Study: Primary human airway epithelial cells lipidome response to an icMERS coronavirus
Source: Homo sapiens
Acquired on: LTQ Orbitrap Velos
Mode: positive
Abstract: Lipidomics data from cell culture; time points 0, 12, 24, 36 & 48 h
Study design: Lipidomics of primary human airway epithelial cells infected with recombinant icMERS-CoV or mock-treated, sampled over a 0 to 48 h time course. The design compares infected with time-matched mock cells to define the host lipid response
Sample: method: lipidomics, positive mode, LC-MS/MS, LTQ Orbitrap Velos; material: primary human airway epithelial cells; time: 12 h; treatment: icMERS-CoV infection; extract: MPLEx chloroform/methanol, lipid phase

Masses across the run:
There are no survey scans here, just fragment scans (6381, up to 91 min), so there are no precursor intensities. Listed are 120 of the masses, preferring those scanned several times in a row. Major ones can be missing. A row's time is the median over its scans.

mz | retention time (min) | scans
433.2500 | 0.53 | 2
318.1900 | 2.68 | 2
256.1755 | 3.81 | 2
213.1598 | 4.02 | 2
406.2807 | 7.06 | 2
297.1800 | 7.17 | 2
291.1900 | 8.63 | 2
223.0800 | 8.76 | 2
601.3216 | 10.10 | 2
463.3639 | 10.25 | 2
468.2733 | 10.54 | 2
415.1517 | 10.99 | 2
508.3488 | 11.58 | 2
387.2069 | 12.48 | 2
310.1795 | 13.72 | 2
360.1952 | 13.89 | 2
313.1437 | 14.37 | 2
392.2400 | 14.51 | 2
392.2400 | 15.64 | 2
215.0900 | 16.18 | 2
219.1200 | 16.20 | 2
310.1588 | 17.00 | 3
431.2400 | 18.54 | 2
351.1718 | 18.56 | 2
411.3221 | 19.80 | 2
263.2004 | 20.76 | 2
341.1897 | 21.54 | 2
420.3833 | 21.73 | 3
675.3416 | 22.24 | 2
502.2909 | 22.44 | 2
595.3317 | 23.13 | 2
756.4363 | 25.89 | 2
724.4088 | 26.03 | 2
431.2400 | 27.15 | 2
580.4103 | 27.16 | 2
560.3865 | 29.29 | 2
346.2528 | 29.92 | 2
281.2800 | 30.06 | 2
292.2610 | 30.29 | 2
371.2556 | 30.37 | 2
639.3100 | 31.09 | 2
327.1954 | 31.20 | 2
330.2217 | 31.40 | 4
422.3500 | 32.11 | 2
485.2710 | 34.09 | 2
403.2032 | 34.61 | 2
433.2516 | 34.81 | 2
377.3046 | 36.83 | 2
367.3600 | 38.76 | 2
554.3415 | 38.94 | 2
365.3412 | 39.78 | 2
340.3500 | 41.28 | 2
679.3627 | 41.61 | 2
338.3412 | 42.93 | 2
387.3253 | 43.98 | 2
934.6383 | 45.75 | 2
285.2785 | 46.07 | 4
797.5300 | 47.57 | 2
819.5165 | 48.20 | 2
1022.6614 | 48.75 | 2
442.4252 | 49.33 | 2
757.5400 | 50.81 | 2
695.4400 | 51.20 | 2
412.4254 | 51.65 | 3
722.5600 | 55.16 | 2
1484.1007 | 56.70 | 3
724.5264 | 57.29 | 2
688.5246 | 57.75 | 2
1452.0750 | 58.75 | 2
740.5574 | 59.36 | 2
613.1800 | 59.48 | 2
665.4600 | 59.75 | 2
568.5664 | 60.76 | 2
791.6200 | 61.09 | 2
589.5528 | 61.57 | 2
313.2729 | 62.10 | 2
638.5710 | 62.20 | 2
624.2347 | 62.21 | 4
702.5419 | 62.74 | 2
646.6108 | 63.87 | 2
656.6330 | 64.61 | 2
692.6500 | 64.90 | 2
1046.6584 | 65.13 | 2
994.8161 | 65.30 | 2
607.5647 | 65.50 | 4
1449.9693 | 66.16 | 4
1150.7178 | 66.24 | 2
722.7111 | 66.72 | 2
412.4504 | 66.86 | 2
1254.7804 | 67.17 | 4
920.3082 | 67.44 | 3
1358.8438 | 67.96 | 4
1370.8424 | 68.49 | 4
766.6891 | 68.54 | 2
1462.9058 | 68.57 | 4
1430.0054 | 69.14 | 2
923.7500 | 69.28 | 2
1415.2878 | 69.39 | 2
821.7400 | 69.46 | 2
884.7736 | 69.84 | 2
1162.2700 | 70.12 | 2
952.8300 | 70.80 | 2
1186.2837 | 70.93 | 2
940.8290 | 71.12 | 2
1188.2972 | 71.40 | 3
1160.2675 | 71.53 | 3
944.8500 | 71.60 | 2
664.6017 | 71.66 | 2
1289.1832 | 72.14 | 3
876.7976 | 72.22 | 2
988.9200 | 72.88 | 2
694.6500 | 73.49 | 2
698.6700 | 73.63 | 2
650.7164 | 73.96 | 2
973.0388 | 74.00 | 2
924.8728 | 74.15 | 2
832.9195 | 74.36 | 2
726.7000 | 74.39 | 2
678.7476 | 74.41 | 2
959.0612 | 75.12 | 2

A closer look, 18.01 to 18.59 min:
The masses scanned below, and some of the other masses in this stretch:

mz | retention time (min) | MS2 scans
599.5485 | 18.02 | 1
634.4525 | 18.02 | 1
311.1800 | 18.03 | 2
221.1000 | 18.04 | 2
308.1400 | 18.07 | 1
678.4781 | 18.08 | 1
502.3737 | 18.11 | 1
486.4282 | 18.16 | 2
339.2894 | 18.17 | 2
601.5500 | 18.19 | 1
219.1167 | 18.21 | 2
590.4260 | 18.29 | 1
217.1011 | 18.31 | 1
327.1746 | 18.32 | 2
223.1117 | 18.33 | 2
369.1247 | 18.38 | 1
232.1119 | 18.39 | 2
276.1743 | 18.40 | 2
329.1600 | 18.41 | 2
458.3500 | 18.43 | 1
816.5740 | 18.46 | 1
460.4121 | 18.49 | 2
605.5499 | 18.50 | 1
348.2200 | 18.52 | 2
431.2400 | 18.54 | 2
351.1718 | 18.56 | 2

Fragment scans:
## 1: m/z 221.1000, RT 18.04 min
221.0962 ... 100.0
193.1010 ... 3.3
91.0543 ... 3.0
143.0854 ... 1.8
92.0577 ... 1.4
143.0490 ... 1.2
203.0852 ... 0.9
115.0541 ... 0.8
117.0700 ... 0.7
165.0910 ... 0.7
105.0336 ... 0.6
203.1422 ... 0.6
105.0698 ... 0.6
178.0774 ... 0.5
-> Fragments with one fitting formula: 143.0854 C11H11+, 117.0700 C9H9+, 115.0541 C9H7+, 105.0698 C8H9+, 91.0543 C7H7+. Often a marker: 91.0543 (benzyl or tropylium); isomers are possible.

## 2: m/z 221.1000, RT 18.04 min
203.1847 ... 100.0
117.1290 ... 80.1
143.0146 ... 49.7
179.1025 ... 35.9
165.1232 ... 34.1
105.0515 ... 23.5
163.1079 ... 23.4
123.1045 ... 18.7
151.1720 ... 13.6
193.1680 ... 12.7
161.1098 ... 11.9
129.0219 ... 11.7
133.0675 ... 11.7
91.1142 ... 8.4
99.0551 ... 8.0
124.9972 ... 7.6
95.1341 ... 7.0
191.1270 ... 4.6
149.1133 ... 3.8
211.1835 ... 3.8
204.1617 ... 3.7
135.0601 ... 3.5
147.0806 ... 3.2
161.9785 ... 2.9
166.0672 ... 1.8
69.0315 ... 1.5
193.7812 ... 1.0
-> Fragments with one fitting formula: 99.0551 C4H7N2O+.

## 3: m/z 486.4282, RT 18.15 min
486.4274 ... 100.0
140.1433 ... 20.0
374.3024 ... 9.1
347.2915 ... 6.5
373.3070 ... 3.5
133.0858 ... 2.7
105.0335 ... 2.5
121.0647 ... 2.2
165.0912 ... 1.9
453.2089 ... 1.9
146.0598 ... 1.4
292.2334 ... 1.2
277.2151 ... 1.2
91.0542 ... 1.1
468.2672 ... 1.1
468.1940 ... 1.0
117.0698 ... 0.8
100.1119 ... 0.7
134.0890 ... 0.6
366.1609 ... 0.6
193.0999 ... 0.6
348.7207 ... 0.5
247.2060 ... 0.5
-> Fragments with one fitting formula: 140.1433 C9H18N+, 91.0542 C7H7+.

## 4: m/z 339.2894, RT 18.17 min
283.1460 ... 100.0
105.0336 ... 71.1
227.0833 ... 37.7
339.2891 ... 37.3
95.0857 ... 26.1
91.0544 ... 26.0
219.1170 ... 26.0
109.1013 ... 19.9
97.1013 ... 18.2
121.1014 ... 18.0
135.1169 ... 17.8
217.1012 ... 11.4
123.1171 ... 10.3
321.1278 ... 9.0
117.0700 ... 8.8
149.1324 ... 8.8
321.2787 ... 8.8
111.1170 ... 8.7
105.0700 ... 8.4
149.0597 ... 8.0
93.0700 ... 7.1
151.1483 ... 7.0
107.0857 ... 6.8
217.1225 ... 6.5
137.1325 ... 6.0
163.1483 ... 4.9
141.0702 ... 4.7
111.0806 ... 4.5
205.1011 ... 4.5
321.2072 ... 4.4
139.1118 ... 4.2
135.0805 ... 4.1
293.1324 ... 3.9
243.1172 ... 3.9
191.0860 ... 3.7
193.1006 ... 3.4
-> Tentative composition C21H39O3+. Confidence 0.78.
Peak assignments: 91.0544 = C7H7+; 93.0700 = C7H9+; 95.0857 = C7H11+; 97.1013 = C7H13+; 105.0336 = C7H5O+; 105.0700 = C8H9+; 107.0857 = C8H11+; 109.1013 = C8H13+; 111.0806 = C7H11O+; 111.1170 = C8H15+; 117.0700 = C9H9+; 121.1014 = C9H13+; 123.1171 = C9H15+; 135.0805 = C9H11O+; 135.1169 = C10H15+; 137.1325 = C10H17+; 139.1118 = C9H15O+; 149.1324 = C11H17+; 151.1483 = C11H19+; 163.1483 = C12H19+; 321.2787 = C21H37O2+; 339.2891 = C21H39O3+ precursor

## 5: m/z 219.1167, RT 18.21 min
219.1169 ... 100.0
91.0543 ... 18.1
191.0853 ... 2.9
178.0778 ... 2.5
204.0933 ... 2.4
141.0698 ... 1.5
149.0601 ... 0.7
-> Tentative composition C17H15+. Confidence 0.51.
Peak assignments: 91.0543 = C7H7+; 141.0698 = C11H9+; 178.0778 = C14H10+•; 191.0853 = C15H11+; 204.0933 = C16H12+•; 219.1169 = C17H15+ precursor

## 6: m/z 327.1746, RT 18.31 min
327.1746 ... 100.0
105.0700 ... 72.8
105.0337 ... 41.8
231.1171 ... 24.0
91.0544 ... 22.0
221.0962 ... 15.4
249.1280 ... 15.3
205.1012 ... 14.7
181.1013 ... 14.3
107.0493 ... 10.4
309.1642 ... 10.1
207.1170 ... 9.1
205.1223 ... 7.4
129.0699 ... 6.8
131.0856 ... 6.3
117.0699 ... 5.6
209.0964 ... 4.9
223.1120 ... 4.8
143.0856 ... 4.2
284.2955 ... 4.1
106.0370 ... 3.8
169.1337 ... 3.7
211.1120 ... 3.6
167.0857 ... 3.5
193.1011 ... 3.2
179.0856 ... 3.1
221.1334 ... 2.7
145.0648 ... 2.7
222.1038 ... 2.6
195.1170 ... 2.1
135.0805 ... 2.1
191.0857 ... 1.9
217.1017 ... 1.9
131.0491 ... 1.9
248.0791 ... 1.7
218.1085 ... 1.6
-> C24H23O+; most likely C24H22O as [M+H]+. No structure assigned. Confidence 0.83.
Peak assignments: 91.0544 = C7H7+; 105.0337 = C7H5O+; 105.0700 = C8H9+; 107.0493 = C7H7O+; 117.0699 = C9H9+; 129.0699 = C10H9+; 131.0856 = C10H11+; 143.0856 = C11H11+; 167.0857 = C13H11+; 179.0856 = C14H11+; 181.1013 = C14H13+; 193.1011 = C15H13+; 205.1012 = C16H13+; 207.1170 = C16H15+; 209.0964 = C15H13O+; 211.1120 = C15H15O+; 221.0962 = C16H13O+; 223.1120 = C16H15O+; 231.1171 = C18H15+; 249.1280 = C18H17O+; 309.1642 = C24H21+; 327.1746 = C24H23O+ precursor

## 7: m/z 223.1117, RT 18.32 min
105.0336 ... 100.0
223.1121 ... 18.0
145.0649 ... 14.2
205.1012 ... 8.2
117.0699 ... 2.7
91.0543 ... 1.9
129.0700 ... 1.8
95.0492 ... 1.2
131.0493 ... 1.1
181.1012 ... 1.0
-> C16H15O+; most likely C16H14O as [M+H]+. No structure assigned. Confidence 0.89.
Peak assignments: 105.0336 = C7H5O+; 145.0649 = C10H9O+; 205.1012 = C16H13+; 223.1121 = C16H15O+ precursor

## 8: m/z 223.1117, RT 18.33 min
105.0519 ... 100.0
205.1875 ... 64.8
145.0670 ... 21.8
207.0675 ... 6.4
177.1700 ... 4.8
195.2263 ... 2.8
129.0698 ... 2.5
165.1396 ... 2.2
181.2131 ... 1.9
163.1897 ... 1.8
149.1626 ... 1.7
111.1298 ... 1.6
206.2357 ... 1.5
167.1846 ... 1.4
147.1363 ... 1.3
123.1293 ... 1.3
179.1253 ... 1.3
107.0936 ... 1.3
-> Ion formula C16H15O+; adduct and structure open. This scan alone may not settle the call. Some main peaks are unassigned, so the spectrum may be mixed.

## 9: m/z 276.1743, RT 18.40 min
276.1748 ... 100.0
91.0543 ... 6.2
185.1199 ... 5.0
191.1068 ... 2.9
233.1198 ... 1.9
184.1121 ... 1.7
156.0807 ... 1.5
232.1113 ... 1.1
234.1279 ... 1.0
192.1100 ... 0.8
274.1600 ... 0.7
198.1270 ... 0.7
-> C20H22N+; most likely C20H21N as [M+H]+. No structure assigned. Confidence 0.70.
Peak assignments: 91.0543 = C7H7+; 156.0807 = C11H10N+; 184.1121 = C13H14N+; 185.1199 = C13H15N+•; 198.1270 = C14H16N+; 232.1113 = C17H14N+; 233.1198 = C17H15N+•; 234.1279 = C17H16N+; 276.1748 = C20H22N+ precursor

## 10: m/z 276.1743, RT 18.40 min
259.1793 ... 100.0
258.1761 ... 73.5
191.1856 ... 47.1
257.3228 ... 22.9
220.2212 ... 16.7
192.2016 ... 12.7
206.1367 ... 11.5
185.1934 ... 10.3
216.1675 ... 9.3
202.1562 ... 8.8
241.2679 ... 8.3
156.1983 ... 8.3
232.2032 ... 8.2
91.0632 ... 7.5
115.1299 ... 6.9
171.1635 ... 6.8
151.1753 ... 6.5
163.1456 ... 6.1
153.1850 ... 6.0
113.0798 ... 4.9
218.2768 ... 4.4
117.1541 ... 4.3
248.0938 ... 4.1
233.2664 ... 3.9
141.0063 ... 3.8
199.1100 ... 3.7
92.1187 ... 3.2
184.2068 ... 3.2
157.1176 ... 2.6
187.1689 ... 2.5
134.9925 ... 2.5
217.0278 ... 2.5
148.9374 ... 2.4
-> Ion formula C20H22N+; adduct and structure open. This scan alone may not settle the call.

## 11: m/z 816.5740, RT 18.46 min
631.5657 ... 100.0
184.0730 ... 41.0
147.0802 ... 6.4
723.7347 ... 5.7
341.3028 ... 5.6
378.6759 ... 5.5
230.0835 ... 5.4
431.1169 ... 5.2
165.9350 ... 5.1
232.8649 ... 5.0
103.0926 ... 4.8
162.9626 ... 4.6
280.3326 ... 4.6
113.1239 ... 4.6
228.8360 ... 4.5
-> phosphatidylserine; PS 38:2; C44H82NO10P; [M+H]+.
Peak assignments: 147.0802 = C10H11O+; 631.5657 = C41H75O4+

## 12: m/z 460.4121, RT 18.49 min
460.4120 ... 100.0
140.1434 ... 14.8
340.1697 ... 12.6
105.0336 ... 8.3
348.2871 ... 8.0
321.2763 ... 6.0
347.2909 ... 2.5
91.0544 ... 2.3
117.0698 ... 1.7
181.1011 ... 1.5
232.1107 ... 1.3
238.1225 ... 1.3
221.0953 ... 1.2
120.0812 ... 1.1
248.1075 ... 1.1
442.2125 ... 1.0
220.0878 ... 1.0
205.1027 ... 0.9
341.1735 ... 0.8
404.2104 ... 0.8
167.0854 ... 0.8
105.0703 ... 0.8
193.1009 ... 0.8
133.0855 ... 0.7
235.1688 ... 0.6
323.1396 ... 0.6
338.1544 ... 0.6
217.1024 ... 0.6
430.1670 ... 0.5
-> Fragments with one fitting formula: 140.1434 C9H18N+, 120.0812 C8H10N+, 117.0698 C9H9+, 105.0703 C8H9+, 91.0544 C7H7+. Often a marker: 91.0544 (benzyl or tropylium); isomers are possible.

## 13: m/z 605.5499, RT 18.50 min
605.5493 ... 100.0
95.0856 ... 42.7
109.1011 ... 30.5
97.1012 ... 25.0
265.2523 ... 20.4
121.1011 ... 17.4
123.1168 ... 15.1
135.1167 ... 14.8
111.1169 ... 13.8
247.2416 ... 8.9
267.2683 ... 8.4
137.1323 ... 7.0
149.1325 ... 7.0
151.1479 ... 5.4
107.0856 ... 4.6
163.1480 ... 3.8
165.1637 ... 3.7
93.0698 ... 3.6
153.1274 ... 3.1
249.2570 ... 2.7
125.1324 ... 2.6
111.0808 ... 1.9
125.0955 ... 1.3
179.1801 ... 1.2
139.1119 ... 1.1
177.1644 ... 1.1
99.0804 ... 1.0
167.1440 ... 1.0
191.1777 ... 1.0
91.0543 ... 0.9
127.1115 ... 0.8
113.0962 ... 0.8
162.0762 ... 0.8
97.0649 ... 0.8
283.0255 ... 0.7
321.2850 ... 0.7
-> C39H73O4+; most likely C39H74O5 as [M+H-H2O]+. No structure assigned. Confidence 0.95. Likely class: Glycerolipids.
Peak assignments: 93.0698 = C7H9+; 95.0856 = C7H11+; 97.1012 = C7H13+; 107.0856 = C8H11+; 109.1011 = C8H13+; 111.0808 = C7H11O+; 111.1169 = C8H15+; 121.1011 = C9H13+; 123.1168 = C9H15+; 125.1324 = C9H17+; 135.1167 = C10H15+; 137.1323 = C10H17+; 149.1325 = C11H17+; 151.1479 = C11H19+; 153.1274 = C10H17O+; 163.1480 = C12H19+; 165.1637 = C12H21+; 247.2416 = C18H31+; 249.2570 = C18H33+; 265.2523 = C18H33O+; 267.2683 = C18H35O+; 605.5493 = C39H73O4+ precursor

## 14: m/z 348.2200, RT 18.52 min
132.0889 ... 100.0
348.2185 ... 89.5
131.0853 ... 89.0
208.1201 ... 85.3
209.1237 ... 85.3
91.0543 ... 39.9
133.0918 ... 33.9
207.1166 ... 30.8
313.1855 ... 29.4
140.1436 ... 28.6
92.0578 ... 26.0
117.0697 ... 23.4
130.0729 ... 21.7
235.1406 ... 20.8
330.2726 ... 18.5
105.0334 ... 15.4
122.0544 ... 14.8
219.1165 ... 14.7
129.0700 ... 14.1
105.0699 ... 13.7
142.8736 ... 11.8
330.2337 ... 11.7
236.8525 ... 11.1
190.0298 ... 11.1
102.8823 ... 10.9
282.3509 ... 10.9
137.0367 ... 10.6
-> Fragments with one fitting formula: 140.1436 C9H18N+, 131.0853 C10H11+, 129.0700 C10H9+, 117.0697 C9H9+, 105.0699 C8H9+, 91.0543 C7H7+. Often a marker: 91.0543 (benzyl or tropylium); isomers are possible.

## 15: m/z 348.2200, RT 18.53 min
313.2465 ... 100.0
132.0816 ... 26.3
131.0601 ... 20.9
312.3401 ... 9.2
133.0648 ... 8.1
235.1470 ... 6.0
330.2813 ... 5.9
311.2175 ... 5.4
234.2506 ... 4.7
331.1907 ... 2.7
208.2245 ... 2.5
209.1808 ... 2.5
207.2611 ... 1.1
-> Fragments with one fitting formula: 132.0816 C9H10N+, 131.0601 C8H7N2+.

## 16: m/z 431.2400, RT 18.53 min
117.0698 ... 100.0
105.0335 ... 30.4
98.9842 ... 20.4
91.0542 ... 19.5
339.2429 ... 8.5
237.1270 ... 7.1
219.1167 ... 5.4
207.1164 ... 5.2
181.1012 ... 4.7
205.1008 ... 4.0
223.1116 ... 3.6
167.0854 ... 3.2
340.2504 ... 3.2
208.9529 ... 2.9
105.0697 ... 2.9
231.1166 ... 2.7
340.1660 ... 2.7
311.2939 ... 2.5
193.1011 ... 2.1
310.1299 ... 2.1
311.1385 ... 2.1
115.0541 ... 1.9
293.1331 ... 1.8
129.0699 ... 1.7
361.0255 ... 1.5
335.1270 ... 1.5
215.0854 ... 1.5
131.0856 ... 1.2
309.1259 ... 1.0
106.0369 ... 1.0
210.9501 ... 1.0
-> Fragments with one fitting formula: 117.0698 C9H9+, 91.0542 C7H7+. Often a marker: 91.0542 (benzyl or tropylium); isomers are possible.

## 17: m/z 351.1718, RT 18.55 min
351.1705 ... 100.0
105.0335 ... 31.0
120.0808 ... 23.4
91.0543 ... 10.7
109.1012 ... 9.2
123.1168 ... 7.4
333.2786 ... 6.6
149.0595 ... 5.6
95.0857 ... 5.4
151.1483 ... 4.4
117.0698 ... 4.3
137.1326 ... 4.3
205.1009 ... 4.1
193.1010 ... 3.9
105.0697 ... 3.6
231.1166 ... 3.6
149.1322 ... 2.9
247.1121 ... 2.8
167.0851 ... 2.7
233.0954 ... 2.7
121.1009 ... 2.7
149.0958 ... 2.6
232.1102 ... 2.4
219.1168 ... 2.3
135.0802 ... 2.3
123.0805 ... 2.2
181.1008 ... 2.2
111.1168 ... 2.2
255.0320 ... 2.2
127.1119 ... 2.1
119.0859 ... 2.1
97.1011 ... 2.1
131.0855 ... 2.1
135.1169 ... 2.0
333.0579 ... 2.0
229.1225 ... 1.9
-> Fragments with one fitting formula: 151.1483 C11H19+, 149.1322 C11H17+, 137.1326 C10H17+, 135.1169 C10H15+, 131.0855 C10H11+, 127.1119 C8H15O+, 123.1168 C9H15+, 121.1009 C9H13+, 120.0808 C8H10N+, 119.0859 C9H11+, 117.0698 C9H9+, 111.1168 C8H15+, 109.1012 C8H13+, 105.0697 C8H9+, 97.1011 C7H13+, 95.0857 C7H11+, 91.0543 C7H7+. Often a marker: 120.0808 (phenylalanine immonium), 91.0543 (benzyl or tropylium); isomers are possible.

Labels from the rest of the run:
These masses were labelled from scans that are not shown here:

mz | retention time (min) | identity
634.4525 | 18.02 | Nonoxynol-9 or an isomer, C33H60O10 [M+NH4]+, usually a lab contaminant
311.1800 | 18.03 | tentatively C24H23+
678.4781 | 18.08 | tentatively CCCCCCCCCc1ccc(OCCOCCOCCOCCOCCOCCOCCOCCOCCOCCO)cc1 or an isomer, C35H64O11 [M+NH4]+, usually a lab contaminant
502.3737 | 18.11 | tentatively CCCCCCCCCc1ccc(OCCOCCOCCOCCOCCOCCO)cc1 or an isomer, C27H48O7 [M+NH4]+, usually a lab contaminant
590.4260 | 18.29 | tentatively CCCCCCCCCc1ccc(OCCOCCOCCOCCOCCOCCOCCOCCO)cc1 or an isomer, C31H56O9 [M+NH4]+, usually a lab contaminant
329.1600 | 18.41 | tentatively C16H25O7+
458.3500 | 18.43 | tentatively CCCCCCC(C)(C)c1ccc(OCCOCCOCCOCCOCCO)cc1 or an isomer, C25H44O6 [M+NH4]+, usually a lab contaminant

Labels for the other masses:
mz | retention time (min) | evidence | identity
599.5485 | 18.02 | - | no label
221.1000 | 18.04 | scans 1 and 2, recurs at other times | no label (perhaps background, or a peak's tail)
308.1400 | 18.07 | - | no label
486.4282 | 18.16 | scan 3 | no label
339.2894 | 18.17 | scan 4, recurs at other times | tentatively C21H39O3+ (perhaps background, or a peak's tail)
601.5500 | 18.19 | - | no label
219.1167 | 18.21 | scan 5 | tentatively C17H15+
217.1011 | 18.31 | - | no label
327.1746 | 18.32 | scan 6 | probably C24H22O [M+H]+
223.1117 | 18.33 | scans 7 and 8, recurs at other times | probably C16H14O [M+H]+ (perhaps background, or a peak's tail)
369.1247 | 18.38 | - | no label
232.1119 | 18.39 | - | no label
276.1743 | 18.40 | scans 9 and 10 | probably C20H21N [M+H]+
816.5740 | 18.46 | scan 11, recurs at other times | PS 38:2, C44H82NO10P [M+H]+ (perhaps background, or a peak's tail)
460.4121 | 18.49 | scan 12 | no label
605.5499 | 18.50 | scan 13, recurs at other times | probably C39H74O5 [M+H-H2O]+ (perhaps background, or a peak's tail)
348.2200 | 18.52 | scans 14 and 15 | no label
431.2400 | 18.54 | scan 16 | no label
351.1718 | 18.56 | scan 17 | no label